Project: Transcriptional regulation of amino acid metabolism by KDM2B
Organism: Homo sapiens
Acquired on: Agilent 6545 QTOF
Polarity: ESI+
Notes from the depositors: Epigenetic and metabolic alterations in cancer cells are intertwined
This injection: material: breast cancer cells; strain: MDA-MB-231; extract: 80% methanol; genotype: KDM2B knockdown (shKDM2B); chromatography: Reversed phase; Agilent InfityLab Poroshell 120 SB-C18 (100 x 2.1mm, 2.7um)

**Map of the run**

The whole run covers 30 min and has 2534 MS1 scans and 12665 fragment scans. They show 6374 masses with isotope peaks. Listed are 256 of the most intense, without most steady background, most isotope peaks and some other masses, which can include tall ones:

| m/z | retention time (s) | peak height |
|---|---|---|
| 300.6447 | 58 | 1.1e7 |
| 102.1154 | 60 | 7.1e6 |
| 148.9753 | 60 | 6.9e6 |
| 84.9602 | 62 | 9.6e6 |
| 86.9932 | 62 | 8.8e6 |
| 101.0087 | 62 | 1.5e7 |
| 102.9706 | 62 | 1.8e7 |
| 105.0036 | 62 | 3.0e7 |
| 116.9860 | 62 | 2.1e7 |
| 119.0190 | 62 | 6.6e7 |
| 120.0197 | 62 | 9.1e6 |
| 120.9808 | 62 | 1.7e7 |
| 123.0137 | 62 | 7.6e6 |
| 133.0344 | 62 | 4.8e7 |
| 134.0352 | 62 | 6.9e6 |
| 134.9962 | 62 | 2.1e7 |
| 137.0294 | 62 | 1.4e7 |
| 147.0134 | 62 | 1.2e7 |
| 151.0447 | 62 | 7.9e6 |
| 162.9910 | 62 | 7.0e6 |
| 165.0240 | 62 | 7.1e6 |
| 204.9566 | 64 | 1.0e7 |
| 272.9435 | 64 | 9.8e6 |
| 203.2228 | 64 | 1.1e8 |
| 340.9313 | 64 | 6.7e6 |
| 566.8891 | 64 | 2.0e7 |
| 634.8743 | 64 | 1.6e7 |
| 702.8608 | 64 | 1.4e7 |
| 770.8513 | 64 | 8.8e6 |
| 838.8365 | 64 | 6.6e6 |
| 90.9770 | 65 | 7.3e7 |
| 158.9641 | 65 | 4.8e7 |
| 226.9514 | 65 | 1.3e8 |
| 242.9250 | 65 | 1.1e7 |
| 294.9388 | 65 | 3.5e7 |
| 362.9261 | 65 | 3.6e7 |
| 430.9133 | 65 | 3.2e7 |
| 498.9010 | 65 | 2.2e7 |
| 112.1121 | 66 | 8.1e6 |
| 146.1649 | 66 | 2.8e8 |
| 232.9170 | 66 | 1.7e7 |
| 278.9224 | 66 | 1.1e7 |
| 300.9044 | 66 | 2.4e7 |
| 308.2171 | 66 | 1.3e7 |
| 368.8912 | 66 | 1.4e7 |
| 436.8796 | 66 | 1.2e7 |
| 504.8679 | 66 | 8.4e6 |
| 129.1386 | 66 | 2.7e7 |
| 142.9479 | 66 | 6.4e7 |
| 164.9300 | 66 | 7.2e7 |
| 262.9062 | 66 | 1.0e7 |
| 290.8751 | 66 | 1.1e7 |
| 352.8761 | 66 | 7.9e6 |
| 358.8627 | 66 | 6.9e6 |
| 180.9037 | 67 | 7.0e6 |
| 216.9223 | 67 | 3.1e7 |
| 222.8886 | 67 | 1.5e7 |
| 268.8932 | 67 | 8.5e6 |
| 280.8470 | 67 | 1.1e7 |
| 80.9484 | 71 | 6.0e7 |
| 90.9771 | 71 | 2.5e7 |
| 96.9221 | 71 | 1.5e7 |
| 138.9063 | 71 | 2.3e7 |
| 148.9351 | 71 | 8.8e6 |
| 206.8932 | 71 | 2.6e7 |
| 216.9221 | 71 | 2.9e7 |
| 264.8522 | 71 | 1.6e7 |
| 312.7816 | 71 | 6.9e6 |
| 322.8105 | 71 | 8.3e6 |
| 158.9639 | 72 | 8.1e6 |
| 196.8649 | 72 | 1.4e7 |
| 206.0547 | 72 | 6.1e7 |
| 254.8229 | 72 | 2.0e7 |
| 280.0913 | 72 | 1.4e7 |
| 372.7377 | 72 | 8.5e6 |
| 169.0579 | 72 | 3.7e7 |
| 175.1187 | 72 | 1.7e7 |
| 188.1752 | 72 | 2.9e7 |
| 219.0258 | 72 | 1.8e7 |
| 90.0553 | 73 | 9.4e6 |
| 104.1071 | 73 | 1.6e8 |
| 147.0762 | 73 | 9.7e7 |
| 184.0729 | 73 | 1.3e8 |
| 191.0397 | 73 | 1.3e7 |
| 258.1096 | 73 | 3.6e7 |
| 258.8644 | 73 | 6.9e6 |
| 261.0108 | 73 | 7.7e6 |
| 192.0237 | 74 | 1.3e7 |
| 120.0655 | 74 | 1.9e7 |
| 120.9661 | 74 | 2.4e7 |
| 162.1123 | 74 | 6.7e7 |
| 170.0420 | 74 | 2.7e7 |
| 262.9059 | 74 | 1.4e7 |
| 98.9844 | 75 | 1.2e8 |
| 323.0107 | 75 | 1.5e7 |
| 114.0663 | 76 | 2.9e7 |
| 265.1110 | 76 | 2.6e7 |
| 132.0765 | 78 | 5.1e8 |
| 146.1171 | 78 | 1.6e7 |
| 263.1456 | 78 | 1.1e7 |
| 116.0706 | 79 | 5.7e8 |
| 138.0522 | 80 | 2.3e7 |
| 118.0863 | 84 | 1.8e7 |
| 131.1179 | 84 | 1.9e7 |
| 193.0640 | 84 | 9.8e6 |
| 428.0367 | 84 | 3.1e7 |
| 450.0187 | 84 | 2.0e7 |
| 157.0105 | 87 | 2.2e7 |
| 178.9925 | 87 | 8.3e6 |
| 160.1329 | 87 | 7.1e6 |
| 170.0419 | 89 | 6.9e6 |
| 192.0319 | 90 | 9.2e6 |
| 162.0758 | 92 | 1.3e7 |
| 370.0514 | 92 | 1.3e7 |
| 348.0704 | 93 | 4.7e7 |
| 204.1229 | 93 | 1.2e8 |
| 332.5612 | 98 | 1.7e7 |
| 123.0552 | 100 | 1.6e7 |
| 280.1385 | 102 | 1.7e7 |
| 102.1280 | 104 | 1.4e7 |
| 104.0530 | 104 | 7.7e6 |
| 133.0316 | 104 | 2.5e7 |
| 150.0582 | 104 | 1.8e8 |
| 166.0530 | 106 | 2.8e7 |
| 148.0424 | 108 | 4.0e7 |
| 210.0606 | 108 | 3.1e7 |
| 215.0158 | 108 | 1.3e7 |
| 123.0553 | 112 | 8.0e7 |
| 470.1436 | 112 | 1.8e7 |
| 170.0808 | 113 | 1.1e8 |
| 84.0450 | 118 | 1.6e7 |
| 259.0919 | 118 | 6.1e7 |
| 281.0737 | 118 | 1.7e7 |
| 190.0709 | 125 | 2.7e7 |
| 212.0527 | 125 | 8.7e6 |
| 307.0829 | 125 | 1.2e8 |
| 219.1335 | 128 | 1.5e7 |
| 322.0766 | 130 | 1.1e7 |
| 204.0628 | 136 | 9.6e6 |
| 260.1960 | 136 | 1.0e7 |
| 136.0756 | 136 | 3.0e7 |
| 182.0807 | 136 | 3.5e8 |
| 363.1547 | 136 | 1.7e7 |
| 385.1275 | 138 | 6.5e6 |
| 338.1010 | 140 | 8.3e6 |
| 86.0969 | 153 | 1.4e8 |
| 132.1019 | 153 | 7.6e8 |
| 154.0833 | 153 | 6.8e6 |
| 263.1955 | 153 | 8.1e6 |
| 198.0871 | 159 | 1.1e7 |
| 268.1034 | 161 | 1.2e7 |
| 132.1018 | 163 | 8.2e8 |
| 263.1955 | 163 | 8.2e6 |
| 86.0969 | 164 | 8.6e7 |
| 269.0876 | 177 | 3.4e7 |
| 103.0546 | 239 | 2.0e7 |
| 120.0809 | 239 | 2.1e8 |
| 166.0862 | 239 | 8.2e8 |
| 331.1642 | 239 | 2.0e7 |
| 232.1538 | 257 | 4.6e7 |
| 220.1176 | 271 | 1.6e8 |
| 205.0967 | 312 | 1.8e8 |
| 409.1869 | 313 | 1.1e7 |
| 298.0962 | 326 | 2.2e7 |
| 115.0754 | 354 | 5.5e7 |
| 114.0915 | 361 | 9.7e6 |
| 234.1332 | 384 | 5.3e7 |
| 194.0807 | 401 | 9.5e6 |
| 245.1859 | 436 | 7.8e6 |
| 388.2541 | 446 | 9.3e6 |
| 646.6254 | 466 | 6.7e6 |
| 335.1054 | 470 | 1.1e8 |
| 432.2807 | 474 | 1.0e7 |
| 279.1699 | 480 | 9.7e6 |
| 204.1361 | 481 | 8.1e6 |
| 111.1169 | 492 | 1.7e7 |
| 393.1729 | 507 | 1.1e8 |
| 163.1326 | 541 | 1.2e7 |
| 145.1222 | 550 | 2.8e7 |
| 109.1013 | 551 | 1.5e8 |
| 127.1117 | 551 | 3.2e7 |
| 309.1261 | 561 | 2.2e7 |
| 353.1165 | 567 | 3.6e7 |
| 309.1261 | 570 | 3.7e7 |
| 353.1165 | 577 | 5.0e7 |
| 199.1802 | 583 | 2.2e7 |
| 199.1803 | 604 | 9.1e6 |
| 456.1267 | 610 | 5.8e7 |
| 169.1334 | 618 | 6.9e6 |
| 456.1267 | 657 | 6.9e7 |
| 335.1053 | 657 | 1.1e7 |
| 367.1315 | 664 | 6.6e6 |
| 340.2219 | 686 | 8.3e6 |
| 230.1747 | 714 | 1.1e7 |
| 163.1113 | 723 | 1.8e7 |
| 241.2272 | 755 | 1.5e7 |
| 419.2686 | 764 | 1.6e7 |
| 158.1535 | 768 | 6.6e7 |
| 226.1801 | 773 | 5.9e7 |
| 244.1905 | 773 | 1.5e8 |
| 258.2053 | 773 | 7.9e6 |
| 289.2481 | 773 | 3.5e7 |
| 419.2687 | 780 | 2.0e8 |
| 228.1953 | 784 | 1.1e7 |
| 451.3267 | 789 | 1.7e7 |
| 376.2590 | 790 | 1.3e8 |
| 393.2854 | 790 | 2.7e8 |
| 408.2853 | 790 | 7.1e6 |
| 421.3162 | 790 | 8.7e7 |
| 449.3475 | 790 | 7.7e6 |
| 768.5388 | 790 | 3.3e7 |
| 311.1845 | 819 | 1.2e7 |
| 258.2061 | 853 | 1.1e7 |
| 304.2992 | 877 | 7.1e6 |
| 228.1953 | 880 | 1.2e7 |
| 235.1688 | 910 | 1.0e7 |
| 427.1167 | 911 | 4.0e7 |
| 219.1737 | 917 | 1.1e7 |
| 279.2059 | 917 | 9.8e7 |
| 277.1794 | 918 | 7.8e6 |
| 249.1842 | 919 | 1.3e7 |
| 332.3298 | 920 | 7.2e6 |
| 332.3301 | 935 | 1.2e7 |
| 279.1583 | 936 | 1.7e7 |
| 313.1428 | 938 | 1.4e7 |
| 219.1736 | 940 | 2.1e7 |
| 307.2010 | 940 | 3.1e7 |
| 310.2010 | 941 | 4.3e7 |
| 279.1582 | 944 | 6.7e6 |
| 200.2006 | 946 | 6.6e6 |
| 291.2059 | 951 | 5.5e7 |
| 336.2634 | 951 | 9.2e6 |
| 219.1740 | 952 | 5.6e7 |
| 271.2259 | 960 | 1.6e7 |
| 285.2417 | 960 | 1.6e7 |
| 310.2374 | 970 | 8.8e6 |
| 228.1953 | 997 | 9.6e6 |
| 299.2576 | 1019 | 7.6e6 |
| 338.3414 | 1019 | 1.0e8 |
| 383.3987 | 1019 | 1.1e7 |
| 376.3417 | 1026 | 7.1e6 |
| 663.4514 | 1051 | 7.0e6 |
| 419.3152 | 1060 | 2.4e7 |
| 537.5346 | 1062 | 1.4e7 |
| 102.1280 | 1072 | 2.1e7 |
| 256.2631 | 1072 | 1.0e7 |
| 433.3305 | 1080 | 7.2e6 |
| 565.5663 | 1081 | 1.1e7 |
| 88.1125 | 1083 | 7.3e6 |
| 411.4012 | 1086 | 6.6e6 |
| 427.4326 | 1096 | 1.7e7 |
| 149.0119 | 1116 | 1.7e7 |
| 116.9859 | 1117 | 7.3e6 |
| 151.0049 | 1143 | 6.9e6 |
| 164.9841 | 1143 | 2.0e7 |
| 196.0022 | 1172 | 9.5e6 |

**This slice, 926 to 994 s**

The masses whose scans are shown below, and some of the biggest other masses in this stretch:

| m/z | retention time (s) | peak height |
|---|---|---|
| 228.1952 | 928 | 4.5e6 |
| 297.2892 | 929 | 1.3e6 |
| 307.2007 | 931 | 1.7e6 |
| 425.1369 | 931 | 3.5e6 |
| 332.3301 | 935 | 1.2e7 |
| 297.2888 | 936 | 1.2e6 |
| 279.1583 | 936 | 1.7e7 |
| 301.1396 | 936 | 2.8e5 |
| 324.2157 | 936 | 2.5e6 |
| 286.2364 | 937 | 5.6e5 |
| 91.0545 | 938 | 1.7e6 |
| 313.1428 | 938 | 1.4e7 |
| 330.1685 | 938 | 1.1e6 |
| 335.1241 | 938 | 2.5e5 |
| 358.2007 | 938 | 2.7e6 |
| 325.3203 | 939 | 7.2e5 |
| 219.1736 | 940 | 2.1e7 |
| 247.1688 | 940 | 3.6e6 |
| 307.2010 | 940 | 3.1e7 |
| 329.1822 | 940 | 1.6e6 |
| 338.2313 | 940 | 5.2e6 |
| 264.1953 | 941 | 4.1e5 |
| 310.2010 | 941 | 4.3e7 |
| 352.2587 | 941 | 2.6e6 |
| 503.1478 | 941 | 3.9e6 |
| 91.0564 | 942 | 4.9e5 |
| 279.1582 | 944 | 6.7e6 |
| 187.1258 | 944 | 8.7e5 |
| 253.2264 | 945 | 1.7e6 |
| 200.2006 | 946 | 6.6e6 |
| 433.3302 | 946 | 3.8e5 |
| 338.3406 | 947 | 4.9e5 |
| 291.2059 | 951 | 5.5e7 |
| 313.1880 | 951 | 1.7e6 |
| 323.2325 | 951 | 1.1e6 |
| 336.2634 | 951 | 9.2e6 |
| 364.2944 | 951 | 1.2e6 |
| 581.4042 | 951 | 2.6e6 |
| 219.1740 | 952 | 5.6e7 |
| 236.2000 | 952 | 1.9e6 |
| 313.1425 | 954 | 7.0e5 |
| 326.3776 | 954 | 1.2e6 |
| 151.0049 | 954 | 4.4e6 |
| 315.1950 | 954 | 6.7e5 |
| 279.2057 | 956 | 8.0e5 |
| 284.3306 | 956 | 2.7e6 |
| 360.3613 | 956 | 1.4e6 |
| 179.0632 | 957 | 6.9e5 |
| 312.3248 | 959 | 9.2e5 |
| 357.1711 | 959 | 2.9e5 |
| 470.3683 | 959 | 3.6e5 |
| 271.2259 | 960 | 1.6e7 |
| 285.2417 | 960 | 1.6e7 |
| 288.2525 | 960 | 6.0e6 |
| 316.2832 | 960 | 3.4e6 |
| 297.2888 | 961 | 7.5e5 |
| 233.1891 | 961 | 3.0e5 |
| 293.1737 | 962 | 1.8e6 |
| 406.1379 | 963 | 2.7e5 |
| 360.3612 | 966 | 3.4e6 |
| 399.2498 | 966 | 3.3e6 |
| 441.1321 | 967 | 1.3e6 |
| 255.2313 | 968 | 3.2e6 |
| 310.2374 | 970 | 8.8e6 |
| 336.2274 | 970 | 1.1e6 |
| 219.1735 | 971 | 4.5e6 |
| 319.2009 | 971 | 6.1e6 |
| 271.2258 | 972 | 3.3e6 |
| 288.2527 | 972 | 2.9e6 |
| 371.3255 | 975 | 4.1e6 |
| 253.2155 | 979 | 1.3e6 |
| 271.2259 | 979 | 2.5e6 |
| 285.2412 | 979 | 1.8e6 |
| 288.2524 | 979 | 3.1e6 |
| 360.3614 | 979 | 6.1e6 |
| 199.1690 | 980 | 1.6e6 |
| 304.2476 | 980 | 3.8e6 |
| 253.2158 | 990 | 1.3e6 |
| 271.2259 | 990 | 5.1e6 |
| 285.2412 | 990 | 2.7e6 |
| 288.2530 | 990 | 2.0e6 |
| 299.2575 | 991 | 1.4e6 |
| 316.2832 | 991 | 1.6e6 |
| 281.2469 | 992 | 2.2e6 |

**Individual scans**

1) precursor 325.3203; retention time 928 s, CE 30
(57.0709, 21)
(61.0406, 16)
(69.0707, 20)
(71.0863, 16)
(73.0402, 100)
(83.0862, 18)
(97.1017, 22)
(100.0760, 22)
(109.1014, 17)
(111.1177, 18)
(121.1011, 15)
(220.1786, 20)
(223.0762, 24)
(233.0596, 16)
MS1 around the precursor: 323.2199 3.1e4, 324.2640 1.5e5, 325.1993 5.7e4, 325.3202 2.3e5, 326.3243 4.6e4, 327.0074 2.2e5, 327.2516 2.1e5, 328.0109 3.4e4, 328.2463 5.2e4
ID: Formula candidates: C20H41N2O+ 0.53. The first would be C20H40N2O as [M+H]+. If C20H41N2O+: fragments: 121.1011 C9H13+, 111.1177 C8H15+, 109.1014 C8H13+, 100.0760 C5H10NO+, 97.1017 C7H13+, 83.0862 C6H11+, 73.0402 C2H5N2O+, 71.0863 C5H11+, 69.0707 C5H9+, 57.0709 C4H9+.

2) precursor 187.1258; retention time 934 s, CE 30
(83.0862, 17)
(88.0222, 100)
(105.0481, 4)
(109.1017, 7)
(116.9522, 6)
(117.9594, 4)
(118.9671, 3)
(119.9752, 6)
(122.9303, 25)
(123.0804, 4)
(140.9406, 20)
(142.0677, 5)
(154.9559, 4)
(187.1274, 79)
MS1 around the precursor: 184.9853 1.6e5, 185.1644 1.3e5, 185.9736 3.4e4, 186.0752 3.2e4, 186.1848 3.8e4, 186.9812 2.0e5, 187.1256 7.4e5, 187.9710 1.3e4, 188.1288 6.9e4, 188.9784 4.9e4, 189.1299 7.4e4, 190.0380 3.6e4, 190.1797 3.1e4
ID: [M+H]+ of C9H18N2S; best candidate, uncertain: 3-cyclohexyl-1,1-dimethylthiourea, CN(C)C(=S)NC1CCCCC1. Confidence 0.62.
Peaks:
83.0862: C6H11+
88.0222: C3H6NS+ (C6H13N lost)
105.0481: C3H9N2S+ (C6H10 lost)
109.1017: C8H13+ (CH6N2S lost)
187.1274: C9H19N2S+ (precursor)
Candidates for C9H18N2S [M+H]+, with the chance of each:
3-cyclohexyl-1,1-dimethylthiourea, CN(C)C(=S)NC1CCCCC1: 0.62
other: 0.38

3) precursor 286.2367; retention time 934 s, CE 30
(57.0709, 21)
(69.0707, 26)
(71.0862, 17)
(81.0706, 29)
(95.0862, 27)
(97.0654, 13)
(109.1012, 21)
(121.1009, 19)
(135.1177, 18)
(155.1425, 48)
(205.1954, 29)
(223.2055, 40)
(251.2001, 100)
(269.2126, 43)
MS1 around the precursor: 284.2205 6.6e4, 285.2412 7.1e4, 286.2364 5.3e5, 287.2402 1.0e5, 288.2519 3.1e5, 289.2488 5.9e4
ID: Ion C16H32NO3+, likely [M+NH4]+ of C16H28O3; structure open. Confidence 0.95.
Peaks:
57.0709: C4H9+
69.0707: C5H9+
71.0862: C5H11+
81.0706: C6H9+
95.0862: C7H11+
97.0654: C6H9O+
109.1012: C8H13+
121.1009: C9H13+
135.1177: C10H15+
205.1954: C15H25+
223.2055: C15H27O+ (CH5NO2 lost)
269.2126: C16H29O3+ (NH3 lost)

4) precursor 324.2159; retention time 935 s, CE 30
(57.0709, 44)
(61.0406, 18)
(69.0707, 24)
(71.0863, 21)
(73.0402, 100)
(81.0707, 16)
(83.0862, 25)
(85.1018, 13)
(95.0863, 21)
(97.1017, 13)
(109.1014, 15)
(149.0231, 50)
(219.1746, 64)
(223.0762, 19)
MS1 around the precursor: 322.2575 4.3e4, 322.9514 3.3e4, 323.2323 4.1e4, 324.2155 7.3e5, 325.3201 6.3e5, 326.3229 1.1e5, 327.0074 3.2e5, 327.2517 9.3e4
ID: Tentative composition C18H30NO4+. Confidence 0.56.
Peaks:
57.0709: C4H9+
69.0707: C5H9+
71.0863: C5H11+
81.0707: C6H9+
83.0862: C6H11+
85.1018: C6H13+
95.0863: C7H11+
97.1017: C7H13+
109.1014: C8H13+
149.0231: C8H5O3+
219.1746: C15H23O+

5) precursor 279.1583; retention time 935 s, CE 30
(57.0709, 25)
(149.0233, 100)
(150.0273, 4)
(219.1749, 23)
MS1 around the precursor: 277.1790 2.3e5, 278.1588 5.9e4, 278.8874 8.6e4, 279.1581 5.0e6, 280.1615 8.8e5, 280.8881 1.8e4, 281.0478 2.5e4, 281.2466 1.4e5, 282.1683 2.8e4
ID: Tentatively Dibutyl phthalate, CCCCOC(=O)c1ccccc1C(=O)OCCCC or a related isomer (C16H22O4, [M+H]+). Confidence 0.55. Class: Benzene and substituted derivatives.
Peaks:
57.0709: C4H9+
149.0233: C8H5O3+

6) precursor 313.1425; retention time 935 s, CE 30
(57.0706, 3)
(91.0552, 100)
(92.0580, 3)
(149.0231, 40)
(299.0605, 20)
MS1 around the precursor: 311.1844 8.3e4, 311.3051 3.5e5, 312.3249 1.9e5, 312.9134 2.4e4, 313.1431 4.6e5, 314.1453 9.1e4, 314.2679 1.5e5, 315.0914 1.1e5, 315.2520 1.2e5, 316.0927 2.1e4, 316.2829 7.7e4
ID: [M+H]+ of C19H20O4: Benzyl butyl phthalate, CCCCOC(=O)c1ccccc1C(=O)OCc1ccccc1, or an isomer much like it. Confidence 0.91. Class: Benzene and substituted derivatives.
Peaks:
91.0552: C7H7+
149.0231: C8H5O3+

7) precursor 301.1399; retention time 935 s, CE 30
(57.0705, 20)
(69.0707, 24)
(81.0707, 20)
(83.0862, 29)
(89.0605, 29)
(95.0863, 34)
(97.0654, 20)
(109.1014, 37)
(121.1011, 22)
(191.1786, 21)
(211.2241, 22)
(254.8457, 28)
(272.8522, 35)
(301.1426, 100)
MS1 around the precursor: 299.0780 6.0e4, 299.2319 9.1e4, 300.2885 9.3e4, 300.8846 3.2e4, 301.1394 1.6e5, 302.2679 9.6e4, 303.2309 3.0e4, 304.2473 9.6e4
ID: Appears at about the same time as scan 5, and the two masses fit one molecule, C16H22O4, as [M+H]+ there and [M+Na]+ here. The ion is then C16H22NaO4+.
Peaks:
57.0705: C4H9+
69.0707: C5H9+
81.0707: C6H9+
83.0862: C6H11+
95.0863: C7H11+
97.0654: C6H9O+
109.1014: C8H13+
121.1011: C9H13+
301.1426: C16H22NaO4+ (precursor)

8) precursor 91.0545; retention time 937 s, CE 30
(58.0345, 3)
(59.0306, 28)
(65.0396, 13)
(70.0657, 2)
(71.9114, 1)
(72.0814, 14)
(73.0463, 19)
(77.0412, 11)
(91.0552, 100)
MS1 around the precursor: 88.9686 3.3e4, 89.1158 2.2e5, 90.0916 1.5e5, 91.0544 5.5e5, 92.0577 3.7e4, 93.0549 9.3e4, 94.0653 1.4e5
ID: Comes out with scan 6, whose fragments include this mass, so it may be a piece formed before the scan. From this scan alone: Unassigned.

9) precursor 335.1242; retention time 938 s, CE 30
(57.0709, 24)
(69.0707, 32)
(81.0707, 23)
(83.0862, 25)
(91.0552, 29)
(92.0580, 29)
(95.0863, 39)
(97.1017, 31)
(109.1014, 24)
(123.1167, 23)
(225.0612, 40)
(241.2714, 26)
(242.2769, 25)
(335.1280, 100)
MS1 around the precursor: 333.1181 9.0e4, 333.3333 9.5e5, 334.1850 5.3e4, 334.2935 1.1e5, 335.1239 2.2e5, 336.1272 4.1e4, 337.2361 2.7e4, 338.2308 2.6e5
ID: Appears at about the same time as scan 6, and together they fit one molecule, C19H20O4, as [M+H]+ there and [M+Na]+ here. So this ion is probably C19H20NaO4+.
Peaks:
57.0709: C4H9+
69.0707: C5H9+
81.0707: C6H9+
83.0862: C6H11+
91.0552: C7H7+
95.0863: C7H11+
97.1017: C7H13+
109.1014: C8H13+
123.1167: C9H15+
335.1280: C19H20NaO4+ (precursor)

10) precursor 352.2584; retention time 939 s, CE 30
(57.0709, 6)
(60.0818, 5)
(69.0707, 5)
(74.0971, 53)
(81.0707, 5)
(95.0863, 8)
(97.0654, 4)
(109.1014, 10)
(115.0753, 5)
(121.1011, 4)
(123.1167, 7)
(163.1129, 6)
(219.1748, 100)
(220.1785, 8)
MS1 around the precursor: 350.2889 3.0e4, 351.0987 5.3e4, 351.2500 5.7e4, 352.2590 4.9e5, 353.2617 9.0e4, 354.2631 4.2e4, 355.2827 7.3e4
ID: Formula candidates: C19H34N3O3+ 0.78. The first would be C19H33N3O3 as [M+H]+. If C19H34N3O3+: assigned product ions: 219.1748 C15H23O+, 163.1129 C11H15O+, 123.1167 C9H15+, 121.1011 C9H13+, 115.0753 C6H11O2+, 109.1014 C8H13+, 97.0654 C6H9O+, 95.0863 C7H11+, 81.0707 C6H9+, 74.0971 C4H12N+, 69.0707 C5H9+, 60.0818 C3H10N+, 57.0709 C4H9+.

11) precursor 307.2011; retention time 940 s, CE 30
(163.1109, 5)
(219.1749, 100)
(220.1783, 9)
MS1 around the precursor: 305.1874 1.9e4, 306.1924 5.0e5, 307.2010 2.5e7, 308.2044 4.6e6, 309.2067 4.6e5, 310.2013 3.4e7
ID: Ion C17H27N2O3+, likely [M+H]+ of C17H26N2O3; structure open. This ion alone may not settle the call. Confidence 0.73.
Peaks:
219.1749: C15H23O+ (C2H4N2O2 lost)

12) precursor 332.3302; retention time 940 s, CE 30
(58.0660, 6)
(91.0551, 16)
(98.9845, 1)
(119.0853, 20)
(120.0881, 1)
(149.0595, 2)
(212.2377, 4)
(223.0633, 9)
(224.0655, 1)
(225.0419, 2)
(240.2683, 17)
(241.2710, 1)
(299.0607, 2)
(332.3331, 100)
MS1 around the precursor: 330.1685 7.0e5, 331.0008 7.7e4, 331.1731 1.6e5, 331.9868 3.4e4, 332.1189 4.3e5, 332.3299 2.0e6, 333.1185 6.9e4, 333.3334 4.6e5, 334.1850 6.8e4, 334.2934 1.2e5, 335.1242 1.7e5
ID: Tentative composition C23H42N+. Confidence 0.79.
Peaks:
58.0660: C3H8N+
91.0551: C7H7+
119.0853: C9H11+
212.2377: C14H30N+
332.3331: C23H42N+ (precursor)
Candidates for C23H42N [M]+, with the chance of each:
dodecyl-[(4-ethylphenyl)methyl]-dimethylazanium, CCCCCCCCCCCC[N+](C)(C)Cc1ccc(CC)cc1: 0.27
Benzyl-dimethyl-tetradecylammonium, CCCCCCCCCCCCCC[N+](C)(C)Cc1ccccc1: 0.08
dodecyl-dimethyl-(1-phenylpropan-2-yl)azanium, CCCCCCCCCCCC[N+](C)(C)C(C)Cc1ccccc1: 0.06
other: 0.59

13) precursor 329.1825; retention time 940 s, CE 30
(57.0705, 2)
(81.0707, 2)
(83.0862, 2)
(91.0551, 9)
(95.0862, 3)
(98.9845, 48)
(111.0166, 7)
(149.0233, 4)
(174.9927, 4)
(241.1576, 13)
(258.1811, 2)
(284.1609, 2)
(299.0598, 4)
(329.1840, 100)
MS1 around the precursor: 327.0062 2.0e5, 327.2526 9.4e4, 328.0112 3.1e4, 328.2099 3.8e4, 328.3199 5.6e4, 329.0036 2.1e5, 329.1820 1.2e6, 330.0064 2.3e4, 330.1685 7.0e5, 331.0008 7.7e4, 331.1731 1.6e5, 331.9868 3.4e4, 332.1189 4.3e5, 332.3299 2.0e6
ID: Elutes with scan 11, and the two masses fit one molecule, C17H26N2O3, as [M+H]+ there and [M+Na]+ here. The ion is then C17H26N2NaO3+.
Peaks:
57.0705: C4H9+
81.0707: C6H9+
83.0862: C6H11+
91.0551: C7H7+
95.0862: C7H11+
111.0166: C2H4N2NaO2+
149.0233: C8H5O3+
241.1576: C15H22NaO+ (C2H4N2O2 lost)
329.1840: C17H26N2NaO3+ (precursor)

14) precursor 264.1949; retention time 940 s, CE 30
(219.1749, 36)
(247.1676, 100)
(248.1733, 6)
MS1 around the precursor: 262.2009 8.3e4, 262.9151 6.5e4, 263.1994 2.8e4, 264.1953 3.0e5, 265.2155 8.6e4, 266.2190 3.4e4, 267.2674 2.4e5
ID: The ion is C16H26NO2+. This ion alone may not settle the call.

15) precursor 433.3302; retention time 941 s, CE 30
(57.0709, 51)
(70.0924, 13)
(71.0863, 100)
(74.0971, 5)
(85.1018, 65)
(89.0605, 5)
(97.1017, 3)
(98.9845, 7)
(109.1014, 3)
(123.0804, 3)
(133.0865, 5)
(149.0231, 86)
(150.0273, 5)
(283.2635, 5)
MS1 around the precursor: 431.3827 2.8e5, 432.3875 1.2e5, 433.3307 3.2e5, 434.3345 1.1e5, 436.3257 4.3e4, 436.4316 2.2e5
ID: Ion C27H45O4+, likely [M+H]+ of C27H44O4; structure open. Confidence 0.90. Class: Benzene and substituted derivatives.
Peaks:
57.0709: C4H9+
71.0863: C5H11+
85.1018: C6H13+
149.0231: C8H5O3+
283.2635: C18H35O2+
Candidates for C27H44O4 [M+H]+, with the chance of each:
CC(C)CCCCCCCOC(=O)c1ccccc1C(=O)OCCCCCCC(C)C: 0.14
2-O-decyl 1-O-nonyl benzene-1,2-dicarboxylate, CCCCCCCCCCOC(=O)c1ccccc1C(=O)OCCCCCCCCC: 0.09
other: 0.77

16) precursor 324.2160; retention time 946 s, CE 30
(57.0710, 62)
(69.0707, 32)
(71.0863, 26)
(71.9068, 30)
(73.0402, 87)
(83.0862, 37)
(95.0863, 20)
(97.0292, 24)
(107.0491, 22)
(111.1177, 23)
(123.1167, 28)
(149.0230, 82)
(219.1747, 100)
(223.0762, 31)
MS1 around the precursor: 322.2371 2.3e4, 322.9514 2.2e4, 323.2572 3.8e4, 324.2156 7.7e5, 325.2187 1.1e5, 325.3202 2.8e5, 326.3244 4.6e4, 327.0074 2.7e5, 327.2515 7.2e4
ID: Tentative composition C18H30NO4+. Confidence 0.56.
Peaks:
57.0710: C4H9+
69.0707: C5H9+
71.0863: C5H11+
83.0862: C6H11+
95.0863: C7H11+
97.0292: C5H5O2+
107.0491: C7H7O+
111.1177: C8H15+
123.1167: C9H15+
149.0230: C8H5O3+
219.1747: C15H23O+

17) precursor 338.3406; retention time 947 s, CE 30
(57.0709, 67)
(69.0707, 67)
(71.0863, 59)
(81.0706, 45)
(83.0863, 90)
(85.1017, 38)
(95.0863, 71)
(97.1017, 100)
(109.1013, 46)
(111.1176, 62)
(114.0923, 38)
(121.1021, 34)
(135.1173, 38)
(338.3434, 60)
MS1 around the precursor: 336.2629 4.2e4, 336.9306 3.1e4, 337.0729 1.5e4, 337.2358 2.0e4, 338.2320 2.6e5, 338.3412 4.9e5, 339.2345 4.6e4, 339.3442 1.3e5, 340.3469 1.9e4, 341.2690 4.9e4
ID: Ion C22H44NO+, likely [M+H]+ of C22H43NO; structure open. Confidence 0.94. Class: Fatty Acyls.
Peaks:
57.0709: C4H9+
69.0707: C5H9+
71.0863: C5H11+
81.0706: C6H9+
83.0863: C6H11+
85.1017: C6H13+
95.0863: C7H11+
97.1017: C7H13+
109.1013: C8H13+
111.1176: C8H15+
114.0923: C6H12NO+
121.1021: C9H13+
135.1173: C10H15+
338.3434: C22H44NO+ (precursor)

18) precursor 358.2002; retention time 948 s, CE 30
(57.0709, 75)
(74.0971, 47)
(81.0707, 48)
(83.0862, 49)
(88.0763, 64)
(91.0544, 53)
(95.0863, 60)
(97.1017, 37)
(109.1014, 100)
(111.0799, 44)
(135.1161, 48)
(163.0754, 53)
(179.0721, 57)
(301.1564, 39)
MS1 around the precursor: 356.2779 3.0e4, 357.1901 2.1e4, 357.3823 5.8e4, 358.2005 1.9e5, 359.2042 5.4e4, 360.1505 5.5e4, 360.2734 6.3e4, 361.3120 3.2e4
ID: Tentative composition C21H28NO4+. Confidence 0.69.
Peaks:
57.0709: C4H9+
74.0971: C4H12N+
81.0707: C6H9+
83.0862: C6H11+
88.0763: C4H10NO+
91.0544: C7H7+
95.0863: C7H11+
97.1017: C7H13+
109.1014: C8H13+
111.0799: C7H11O+
163.0754: C10H11O2+
Candidates for C21H27NO4 [M+H]+, with the chance of each:
C=C1CCC(C)C(C)(C)C1C=CC(C)OC(=O)c1ccc([N+](=O)[O-])cc1: 0.13
CC1=CCC(C)C(C)(C)C1C=CC(C)OC(=O)c1ccc([N+](=O)[O-])cc1: 0.06
CC1=CCCC(C)(C)C12CCCC2(C)OC(=O)c1ccc([N+](=O)[O-])cc1: 0.04
other: 0.77

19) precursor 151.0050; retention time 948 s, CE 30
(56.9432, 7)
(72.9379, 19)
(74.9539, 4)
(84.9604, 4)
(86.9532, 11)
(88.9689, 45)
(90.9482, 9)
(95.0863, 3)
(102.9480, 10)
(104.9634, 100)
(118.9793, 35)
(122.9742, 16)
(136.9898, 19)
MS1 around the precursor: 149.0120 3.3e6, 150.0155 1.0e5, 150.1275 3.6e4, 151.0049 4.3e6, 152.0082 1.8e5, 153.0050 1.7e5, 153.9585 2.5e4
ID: Reads as inorganic or metal-containing ion. Confidence 0.80.

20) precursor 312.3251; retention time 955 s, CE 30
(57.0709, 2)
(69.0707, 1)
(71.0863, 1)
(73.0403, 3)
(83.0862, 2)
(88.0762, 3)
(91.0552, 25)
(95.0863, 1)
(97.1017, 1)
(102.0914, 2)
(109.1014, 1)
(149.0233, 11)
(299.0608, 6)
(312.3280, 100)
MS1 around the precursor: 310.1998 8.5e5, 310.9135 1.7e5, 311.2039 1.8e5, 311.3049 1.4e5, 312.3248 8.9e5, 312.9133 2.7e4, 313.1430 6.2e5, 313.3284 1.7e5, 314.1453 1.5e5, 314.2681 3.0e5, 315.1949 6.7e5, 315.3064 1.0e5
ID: Tentative composition C20H42NO+. A better scan would help confirm this.

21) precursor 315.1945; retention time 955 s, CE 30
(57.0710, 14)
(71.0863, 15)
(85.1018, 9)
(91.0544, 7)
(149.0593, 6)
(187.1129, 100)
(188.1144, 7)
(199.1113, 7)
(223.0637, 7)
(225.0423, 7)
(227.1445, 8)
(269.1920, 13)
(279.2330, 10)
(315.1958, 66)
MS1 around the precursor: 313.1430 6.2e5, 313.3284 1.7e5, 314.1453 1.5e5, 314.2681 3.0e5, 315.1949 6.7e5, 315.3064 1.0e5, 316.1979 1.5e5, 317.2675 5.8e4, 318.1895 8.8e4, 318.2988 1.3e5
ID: Tentatively CC(C)c1ccc2c(c1)C(=O)CC1C(C)(C(=O)O)CCCC21C or a related isomer (C20H26O3, [M+H]+). Confidence 0.50. Class: Prenol lipids.
Peaks:
57.0710: C4H9+
71.0863: C5H11+
85.1018: C6H13+
91.0544: C7H7+
149.0593: C9H9O2+
187.1129: C13H15O+
227.1445: C16H19O+ (C4H8O2 lost)
315.1958: C20H27O3+ (precursor)
Candidates for C20H26O3 [M+H]+, with the chance of each:
CC(C)c1ccc2c(c1)C(=O)CC1C(C)(C(=O)O)CCCC21C: 0.15
CC(C)c1ccc2c(c1)C(=O)CC1C(C)(OC=O)CCCC21C: 0.06
other: 0.79

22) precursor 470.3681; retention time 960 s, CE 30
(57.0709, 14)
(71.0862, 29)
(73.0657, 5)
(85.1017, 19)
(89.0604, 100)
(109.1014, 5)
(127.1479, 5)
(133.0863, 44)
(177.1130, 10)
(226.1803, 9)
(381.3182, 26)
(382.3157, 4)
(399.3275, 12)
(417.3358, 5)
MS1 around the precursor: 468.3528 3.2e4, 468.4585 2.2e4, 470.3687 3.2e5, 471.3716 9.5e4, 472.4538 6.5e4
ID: Tentatively CCCCCCCCCOCCOCCOCCOCCOCCOCCOCCO or a related isomer (C23H48O8, [M+NH4]+). Confidence 0.52. Class: Organooxygen compounds.
Peaks:
57.0709: C4H9+
71.0862: C5H11+
73.0657: C4H9O+
85.1017: C6H13+
89.0604: C4H9O2+
109.1014: C8H13+
127.1479: C9H19+
133.0863: C6H13O3+
177.1130: C8H17O4+
226.1803: C13H24NO2+
Candidates for C23H48O8 [M+NH4]+, with the chance of each:
CCCCCCCCCOCCOCCOCCOCCOCCOCCOCCO: 0.41
CCC(C)CCCCCOCCOCCOCCOCCOCCOCCOCCO (in silico): 0.03
CC(C)CCCCCCOCCOCCOCCOCCOCCOCCOCCO (in silico): 0.03
other: 0.53

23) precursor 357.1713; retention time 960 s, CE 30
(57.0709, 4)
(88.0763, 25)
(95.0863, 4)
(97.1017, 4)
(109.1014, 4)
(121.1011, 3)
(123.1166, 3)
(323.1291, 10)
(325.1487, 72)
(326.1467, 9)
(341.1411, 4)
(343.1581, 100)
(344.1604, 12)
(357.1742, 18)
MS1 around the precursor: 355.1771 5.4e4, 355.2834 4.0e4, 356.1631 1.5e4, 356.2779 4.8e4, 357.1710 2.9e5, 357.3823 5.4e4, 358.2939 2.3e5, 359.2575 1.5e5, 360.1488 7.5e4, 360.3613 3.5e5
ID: Formula candidates: C21H26ClN2O+ 0.51. The first would be C21H25ClN2O as [M+H]+. If C21H26ClN2O+: fragments: 343.1581 C20H24ClN2O+, 325.1487 C20H22ClN2+, 97.1017 C7H13+, 88.0763 C4H10NO+, 57.0709 C4H9+.

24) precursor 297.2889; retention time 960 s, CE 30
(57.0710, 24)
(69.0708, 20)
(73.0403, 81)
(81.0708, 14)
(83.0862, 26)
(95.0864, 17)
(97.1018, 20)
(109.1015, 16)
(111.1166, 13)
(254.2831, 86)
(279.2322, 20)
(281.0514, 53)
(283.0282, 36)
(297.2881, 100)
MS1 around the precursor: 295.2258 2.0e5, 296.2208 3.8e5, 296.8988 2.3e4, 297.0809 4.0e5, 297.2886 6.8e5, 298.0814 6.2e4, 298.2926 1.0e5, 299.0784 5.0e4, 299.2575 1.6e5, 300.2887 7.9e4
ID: Small ions: 109.1015 C8H13+, 97.1018 C7H13+, 95.0864 C7H11+, 83.0862 C6H11+, 73.0403 C2H5N2O+.

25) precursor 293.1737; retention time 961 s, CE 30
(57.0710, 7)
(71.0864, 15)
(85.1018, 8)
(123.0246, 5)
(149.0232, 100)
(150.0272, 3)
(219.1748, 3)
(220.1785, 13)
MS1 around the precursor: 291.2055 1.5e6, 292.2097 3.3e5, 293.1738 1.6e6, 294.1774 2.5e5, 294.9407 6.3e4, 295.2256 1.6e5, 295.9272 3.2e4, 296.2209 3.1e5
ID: Ion C17H25O4+, likely [M+H]+ of C17H24O4; structure open. Confidence 0.98. Class: Benzene and substituted derivatives.
Peaks:
57.0710: C4H9+
71.0864: C5H11+
85.1018: C6H13+
149.0232: C8H5O3+
Candidates for C17H24O4 [M+H]+, with the chance of each:
monoisononyl phthalate, CC(C)CCCCCCOC(=O)c1ccccc1C(=O)O: 0.18
2-nonoxycarbonylbenzoic acid, CCCCCCCCCOC(=O)c1ccccc1C(=O)O: 0.17
other: 0.65

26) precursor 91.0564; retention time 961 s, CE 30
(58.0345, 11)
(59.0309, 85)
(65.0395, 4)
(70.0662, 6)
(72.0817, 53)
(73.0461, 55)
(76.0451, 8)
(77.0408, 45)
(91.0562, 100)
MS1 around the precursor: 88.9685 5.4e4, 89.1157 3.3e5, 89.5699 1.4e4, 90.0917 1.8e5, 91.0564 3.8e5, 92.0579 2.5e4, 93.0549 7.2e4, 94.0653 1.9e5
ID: Losses from the precursor: H2O to 73.0461, CH4O to 59.0309.

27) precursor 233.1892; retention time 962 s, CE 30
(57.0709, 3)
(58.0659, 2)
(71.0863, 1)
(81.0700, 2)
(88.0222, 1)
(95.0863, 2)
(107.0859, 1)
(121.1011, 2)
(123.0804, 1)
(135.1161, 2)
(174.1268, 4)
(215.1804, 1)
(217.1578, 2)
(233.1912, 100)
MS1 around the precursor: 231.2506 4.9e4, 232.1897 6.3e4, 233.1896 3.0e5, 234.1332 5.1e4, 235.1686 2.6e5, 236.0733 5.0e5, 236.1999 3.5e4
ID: The ion is C16H25O+. Confidence 0.93.
Peaks:
57.0709: C4H9+
71.0863: C5H11+
81.0700: C6H9+
95.0863: C7H11+
107.0859: C8H11+
121.1011: C9H13+
123.0804: C8H11O+
215.1804: C16H23+ (H2O lost)
233.1912: C16H25O+ (precursor)
Candidates for C16H24O [M+H]+, with the chance of each:
1-(2,6,6-Trimethyl-2-cyclohexen-1-yl)-1,6-heptadien-3-one, C=CCCC(=O)C=CC1C(C)=CCCC1(C)C: 0.36
1-(2,6,6-trimethylcyclohex-2-en-1-yl)hepta-1,4-dien-3-one, CCC=CC(=O)C=CC1C(C)=CCCC1(C)C: 0.17
C=C1CCC2C(=O)C2(C)CCC2C1CC2(C)C: 0.07
other: 0.40

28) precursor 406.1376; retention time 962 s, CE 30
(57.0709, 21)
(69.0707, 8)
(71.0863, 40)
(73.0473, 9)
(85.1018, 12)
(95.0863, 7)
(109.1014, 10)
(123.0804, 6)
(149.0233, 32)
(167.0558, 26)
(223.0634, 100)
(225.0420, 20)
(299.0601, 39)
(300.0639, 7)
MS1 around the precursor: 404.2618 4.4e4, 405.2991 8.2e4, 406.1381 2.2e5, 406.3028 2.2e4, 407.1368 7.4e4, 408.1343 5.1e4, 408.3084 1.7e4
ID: Reads as siloxane background ion. Confidence 0.95.

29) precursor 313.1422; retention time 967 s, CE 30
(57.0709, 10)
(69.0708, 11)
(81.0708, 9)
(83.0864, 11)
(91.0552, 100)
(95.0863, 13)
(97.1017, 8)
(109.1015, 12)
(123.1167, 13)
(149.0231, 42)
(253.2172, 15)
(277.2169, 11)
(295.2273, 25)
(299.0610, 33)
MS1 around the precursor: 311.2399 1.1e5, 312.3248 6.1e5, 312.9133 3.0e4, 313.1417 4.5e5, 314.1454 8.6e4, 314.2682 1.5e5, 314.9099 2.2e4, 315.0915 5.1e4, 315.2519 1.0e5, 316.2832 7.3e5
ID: Tentatively Benzyl butyl phthalate, CCCCOC(=O)c1ccccc1C(=O)OCc1ccccc1 or a related isomer (C19H20O4, [M+H]+). Confidence 0.58. Class: Benzene and substituted derivatives.
Peaks:
57.0709: C4H9+
69.0708: C5H9+
81.0708: C6H9+
83.0864: C6H11+
91.0552: C7H7+
95.0863: C7H11+
97.1017: C7H13+
109.1015: C8H13+
123.1167: C9H15+
149.0231: C8H5O3+

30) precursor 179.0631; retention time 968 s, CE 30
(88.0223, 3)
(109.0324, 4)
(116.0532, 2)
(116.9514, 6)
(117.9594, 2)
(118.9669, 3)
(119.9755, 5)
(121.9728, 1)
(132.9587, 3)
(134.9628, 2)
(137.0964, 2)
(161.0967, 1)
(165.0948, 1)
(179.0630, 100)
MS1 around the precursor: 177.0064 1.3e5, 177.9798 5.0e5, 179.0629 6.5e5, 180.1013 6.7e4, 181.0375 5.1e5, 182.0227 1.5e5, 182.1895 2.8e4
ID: Unknown.

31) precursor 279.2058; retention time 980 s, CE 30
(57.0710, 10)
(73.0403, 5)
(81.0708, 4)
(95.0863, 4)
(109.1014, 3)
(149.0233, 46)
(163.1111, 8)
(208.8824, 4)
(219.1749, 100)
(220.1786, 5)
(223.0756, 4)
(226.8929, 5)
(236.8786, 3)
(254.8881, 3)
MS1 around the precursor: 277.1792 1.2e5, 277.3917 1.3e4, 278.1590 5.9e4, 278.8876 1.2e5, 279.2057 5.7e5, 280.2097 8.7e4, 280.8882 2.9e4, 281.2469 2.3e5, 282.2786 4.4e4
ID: Ion C16H27N2O2+, likely [M+H]+ of C16H26N2O2; structure open. Confidence 0.97. Class: Benzene and substituted derivatives.
Peaks:
57.0710: C4H9+
73.0403: C2H5N2O+
95.0863: C7H11+
219.1749: C15H23O+ (CH4N2O lost)
Candidates for C16H26N2O2 [M+H]+, with the chance of each:
(3,5-ditert-butyl-4-hydroxyphenyl)methylurea, CC(C)(C)c1cc(CNC(N)=O)cc(C(C)(C)C)c1O: 0.26
CN(Cc1cc(C(C)(C)C)c(O)c(C(C)(C)C)c1)N=O (in silico): 0.12
other: 0.62

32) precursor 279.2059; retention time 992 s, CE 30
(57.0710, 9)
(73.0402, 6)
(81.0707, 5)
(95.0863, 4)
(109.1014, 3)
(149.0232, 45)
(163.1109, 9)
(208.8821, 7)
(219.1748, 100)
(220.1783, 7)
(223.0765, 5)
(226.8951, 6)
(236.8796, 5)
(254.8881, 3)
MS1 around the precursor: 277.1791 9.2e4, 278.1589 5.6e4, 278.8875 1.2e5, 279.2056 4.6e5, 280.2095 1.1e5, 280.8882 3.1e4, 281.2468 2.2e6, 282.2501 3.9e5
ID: Ion C16H27N2O2+, likely [M+H]+ of C16H26N2O2; structure open. Confidence 0.97. Class: Benzene and substituted derivatives.
Peaks:
57.0710: C4H9+
73.0402: C2H5N2O+
81.0707: C6H9+
95.0863: C7H11+
219.1748: C15H23O+ (CH4N2O lost)
Candidates for C16H26N2O2 [M+H]+, with the chance of each:
(3,5-ditert-butyl-4-hydroxyphenyl)methylurea, CC(C)(C)c1cc(CNC(N)=O)cc(C(C)(C)C)c1O: 0.26
CN(Cc1cc(C(C)(C)C)c(O)c(C(C)(C)C)c1)N=O (in silico): 0.12
other: 0.62

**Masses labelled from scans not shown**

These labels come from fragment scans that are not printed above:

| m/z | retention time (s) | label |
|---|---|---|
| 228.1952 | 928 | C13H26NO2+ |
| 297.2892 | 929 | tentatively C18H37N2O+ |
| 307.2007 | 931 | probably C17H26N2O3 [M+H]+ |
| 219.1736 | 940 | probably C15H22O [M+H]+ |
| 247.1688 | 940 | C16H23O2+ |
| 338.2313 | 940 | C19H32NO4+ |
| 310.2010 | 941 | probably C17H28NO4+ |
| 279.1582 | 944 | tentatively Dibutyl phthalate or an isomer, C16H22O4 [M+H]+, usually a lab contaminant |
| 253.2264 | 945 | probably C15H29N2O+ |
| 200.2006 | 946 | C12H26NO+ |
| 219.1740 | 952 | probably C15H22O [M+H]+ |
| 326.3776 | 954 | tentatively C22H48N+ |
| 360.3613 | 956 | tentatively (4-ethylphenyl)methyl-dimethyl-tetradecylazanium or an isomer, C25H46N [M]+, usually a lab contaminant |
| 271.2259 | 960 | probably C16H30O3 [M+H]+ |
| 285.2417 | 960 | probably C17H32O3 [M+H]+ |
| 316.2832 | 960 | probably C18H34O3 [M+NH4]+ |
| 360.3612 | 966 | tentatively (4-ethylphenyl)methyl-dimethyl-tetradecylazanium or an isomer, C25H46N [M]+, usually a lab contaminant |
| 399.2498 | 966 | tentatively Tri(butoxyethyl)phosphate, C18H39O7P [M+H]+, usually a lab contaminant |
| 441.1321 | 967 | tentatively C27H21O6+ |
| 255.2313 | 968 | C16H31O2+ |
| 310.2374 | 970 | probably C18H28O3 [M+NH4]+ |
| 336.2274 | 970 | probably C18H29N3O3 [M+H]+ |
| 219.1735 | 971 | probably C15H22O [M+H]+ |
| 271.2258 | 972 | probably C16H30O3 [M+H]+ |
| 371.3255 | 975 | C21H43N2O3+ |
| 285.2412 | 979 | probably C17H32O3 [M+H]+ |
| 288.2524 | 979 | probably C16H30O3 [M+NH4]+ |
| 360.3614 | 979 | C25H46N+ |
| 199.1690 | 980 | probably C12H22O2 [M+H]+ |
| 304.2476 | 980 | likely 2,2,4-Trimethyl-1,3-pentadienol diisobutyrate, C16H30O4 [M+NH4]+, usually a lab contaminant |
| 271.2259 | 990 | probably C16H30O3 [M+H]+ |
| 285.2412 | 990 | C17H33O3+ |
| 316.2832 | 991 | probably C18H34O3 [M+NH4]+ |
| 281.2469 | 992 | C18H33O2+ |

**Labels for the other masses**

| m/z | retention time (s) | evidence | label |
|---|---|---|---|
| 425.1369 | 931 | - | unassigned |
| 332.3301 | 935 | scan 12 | tentatively C23H42N+ |
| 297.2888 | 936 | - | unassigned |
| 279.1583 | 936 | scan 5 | tentatively Dibutyl phthalate or an isomer, C16H22O4 [M+H]+, usually a lab contaminant |
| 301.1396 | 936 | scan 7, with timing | probably [M+Na]+ of the molecule that gives 279.1583 (tentatively Dibutyl phthalate or an isomer), usually a lab contaminant |
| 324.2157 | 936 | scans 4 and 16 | tentatively C18H30NO4+ |
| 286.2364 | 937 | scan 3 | probably C16H28O3 [M+NH4]+ |
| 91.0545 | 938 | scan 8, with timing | probably an in-source fragment of the molecule that gives 313.1428 (Benzyl butyl phthalate or an isomer), usually a lab contaminant |
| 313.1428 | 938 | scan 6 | Benzyl butyl phthalate or an isomer, C19H20O4 [M+H]+, usually a lab contaminant |
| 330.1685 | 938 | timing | probably [M+NH4]+ of the molecule that gives 313.1428 (Benzyl butyl phthalate or an isomer), usually a lab contaminant |
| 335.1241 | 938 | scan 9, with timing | probably [M+Na]+ of the molecule that gives 313.1428 (Benzyl butyl phthalate or an isomer), usually a lab contaminant |
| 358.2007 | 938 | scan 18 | tentatively C21H28NO4+ |
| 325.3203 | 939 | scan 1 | unassigned |
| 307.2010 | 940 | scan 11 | probably C17H26N2O3 [M+H]+ |
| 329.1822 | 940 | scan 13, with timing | probably [M+Na]+ of the molecule that gives 307.2010 (C17H26N2O3) |
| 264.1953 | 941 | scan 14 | probably C16H26NO2+ |
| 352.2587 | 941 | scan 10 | unassigned |
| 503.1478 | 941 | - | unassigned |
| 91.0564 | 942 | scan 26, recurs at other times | unassigned (perhaps background, or a peak's tail) |
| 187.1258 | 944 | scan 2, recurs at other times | tentatively 3-cyclohexyl-1,1-dimethylthiourea, C9H18N2S [M+H]+ (perhaps background, or a peak's tail) |
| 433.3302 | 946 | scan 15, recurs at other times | probably C27H44O4 [M+H]+ (perhaps background, or a peak's tail) |
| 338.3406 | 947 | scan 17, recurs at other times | probably C22H43NO [M+H]+ (perhaps background, or a peak's tail) |
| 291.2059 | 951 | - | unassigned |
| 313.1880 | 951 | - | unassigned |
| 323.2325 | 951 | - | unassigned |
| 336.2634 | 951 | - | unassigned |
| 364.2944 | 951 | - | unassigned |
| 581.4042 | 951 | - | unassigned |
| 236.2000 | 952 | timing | probably [M+NH4]+ of the molecule that gives 219.1740 (C15H22O) |
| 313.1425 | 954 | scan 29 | tentatively Benzyl butyl phthalate or an isomer, C19H20O4 [M+H]+, usually a lab contaminant |
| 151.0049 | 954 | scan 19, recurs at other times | probably an inorganic or metal-containing ion (perhaps background, or a peak's tail) |
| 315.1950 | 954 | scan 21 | tentatively CC(C)c1ccc2c(c1)C(=O)CC1C(C)(C(=O)O)CCCC21C or an isomer, C20H26O3 [M+H]+ |
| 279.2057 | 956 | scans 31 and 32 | probably C16H26N2O2 [M+H]+ |
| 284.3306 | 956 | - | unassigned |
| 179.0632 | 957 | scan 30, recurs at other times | unassigned (perhaps background, or a peak's tail) |
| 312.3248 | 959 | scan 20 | tentatively C20H42NO+ |
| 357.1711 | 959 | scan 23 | unassigned |
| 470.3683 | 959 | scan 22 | tentatively CCCCCCCCCOCCOCCOCCOCCOCCOCCOCCO or an isomer, C23H48O8 [M+NH4]+, usually a lab contaminant |
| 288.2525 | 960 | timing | probably [M+NH4]+ of the molecule that gives 271.2259 (C16H30O3) |
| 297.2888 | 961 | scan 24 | unassigned |
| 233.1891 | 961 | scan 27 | C16H25O+ |
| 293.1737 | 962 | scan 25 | probably C17H24O4 [M+H]+ |
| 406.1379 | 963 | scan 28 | probably a siloxane background ion |
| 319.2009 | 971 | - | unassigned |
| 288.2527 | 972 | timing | probably [M+NH4]+ of the molecule that gives 271.2258 (C16H30O3) |
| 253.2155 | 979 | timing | probably [M+H-H2O]+ of the molecule that gives 288.2524 (C16H30O3) |
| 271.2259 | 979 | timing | probably [M+H]+ of the molecule that gives 288.2524 (C16H30O3) |
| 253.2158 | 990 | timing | probably [M+H-H2O]+ of the molecule that gives 271.2259 (C16H30O3) |
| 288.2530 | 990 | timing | probably [M+NH4]+ of the molecule that gives 271.2259 (C16H30O3) |
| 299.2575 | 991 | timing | probably [M+H]+ of the molecule that gives 316.2832 (C18H34O3) |

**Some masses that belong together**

- At 936 s, 2 masses probably come from one molecule, tentatively Dibutyl phthalate or an isomer (C16H22O4), usually a lab contaminant: 279.1583 [M+H]+ and 301.1396 [M+Na]+.
- At 938 s, 4 masses probably come from one molecule, Benzyl butyl phthalate or an isomer (C19H20O4), usually a lab contaminant: 313.1428 [M+H]+, 335.1241 [M+Na]+, 330.1685 [M+NH4]+ and 91.0545 fragment.
- At 940 s, 2 masses probably come from one molecule, C17H26N2O3: 307.2010 [M+H]+ and 329.1822 [M+Na]+.
- At 952 s, 2 masses probably come from one molecule, C15H22O: 219.1740 [M+H]+ and 236.2000 [M+NH4]+.
- At 960 s, 2 masses probably come from one molecule, C16H30O3: 271.2259 [M+H]+ and 288.2525 [M+NH4]+.
- At 972 s, 2 masses probably come from one molecule, C16H30O3: 271.2258 [M+H]+ and 288.2527 [M+NH4]+.
- At 979 s, 3 masses probably come from one molecule, C16H30O3: 288.2524 [M+NH4]+, 271.2259 [M+H]+ and 253.2155 [M+H-H2O]+.
- At 990 s, 3 masses probably come from one molecule, C16H30O3: 271.2259 [M+H]+, 288.2530 [M+NH4]+ and 253.2158 [M+H-H2O]+.
- At 991 s, 2 masses probably come from one molecule, C18H34O3: 316.2832 [M+NH4]+ and 299.2575 [M+H]+.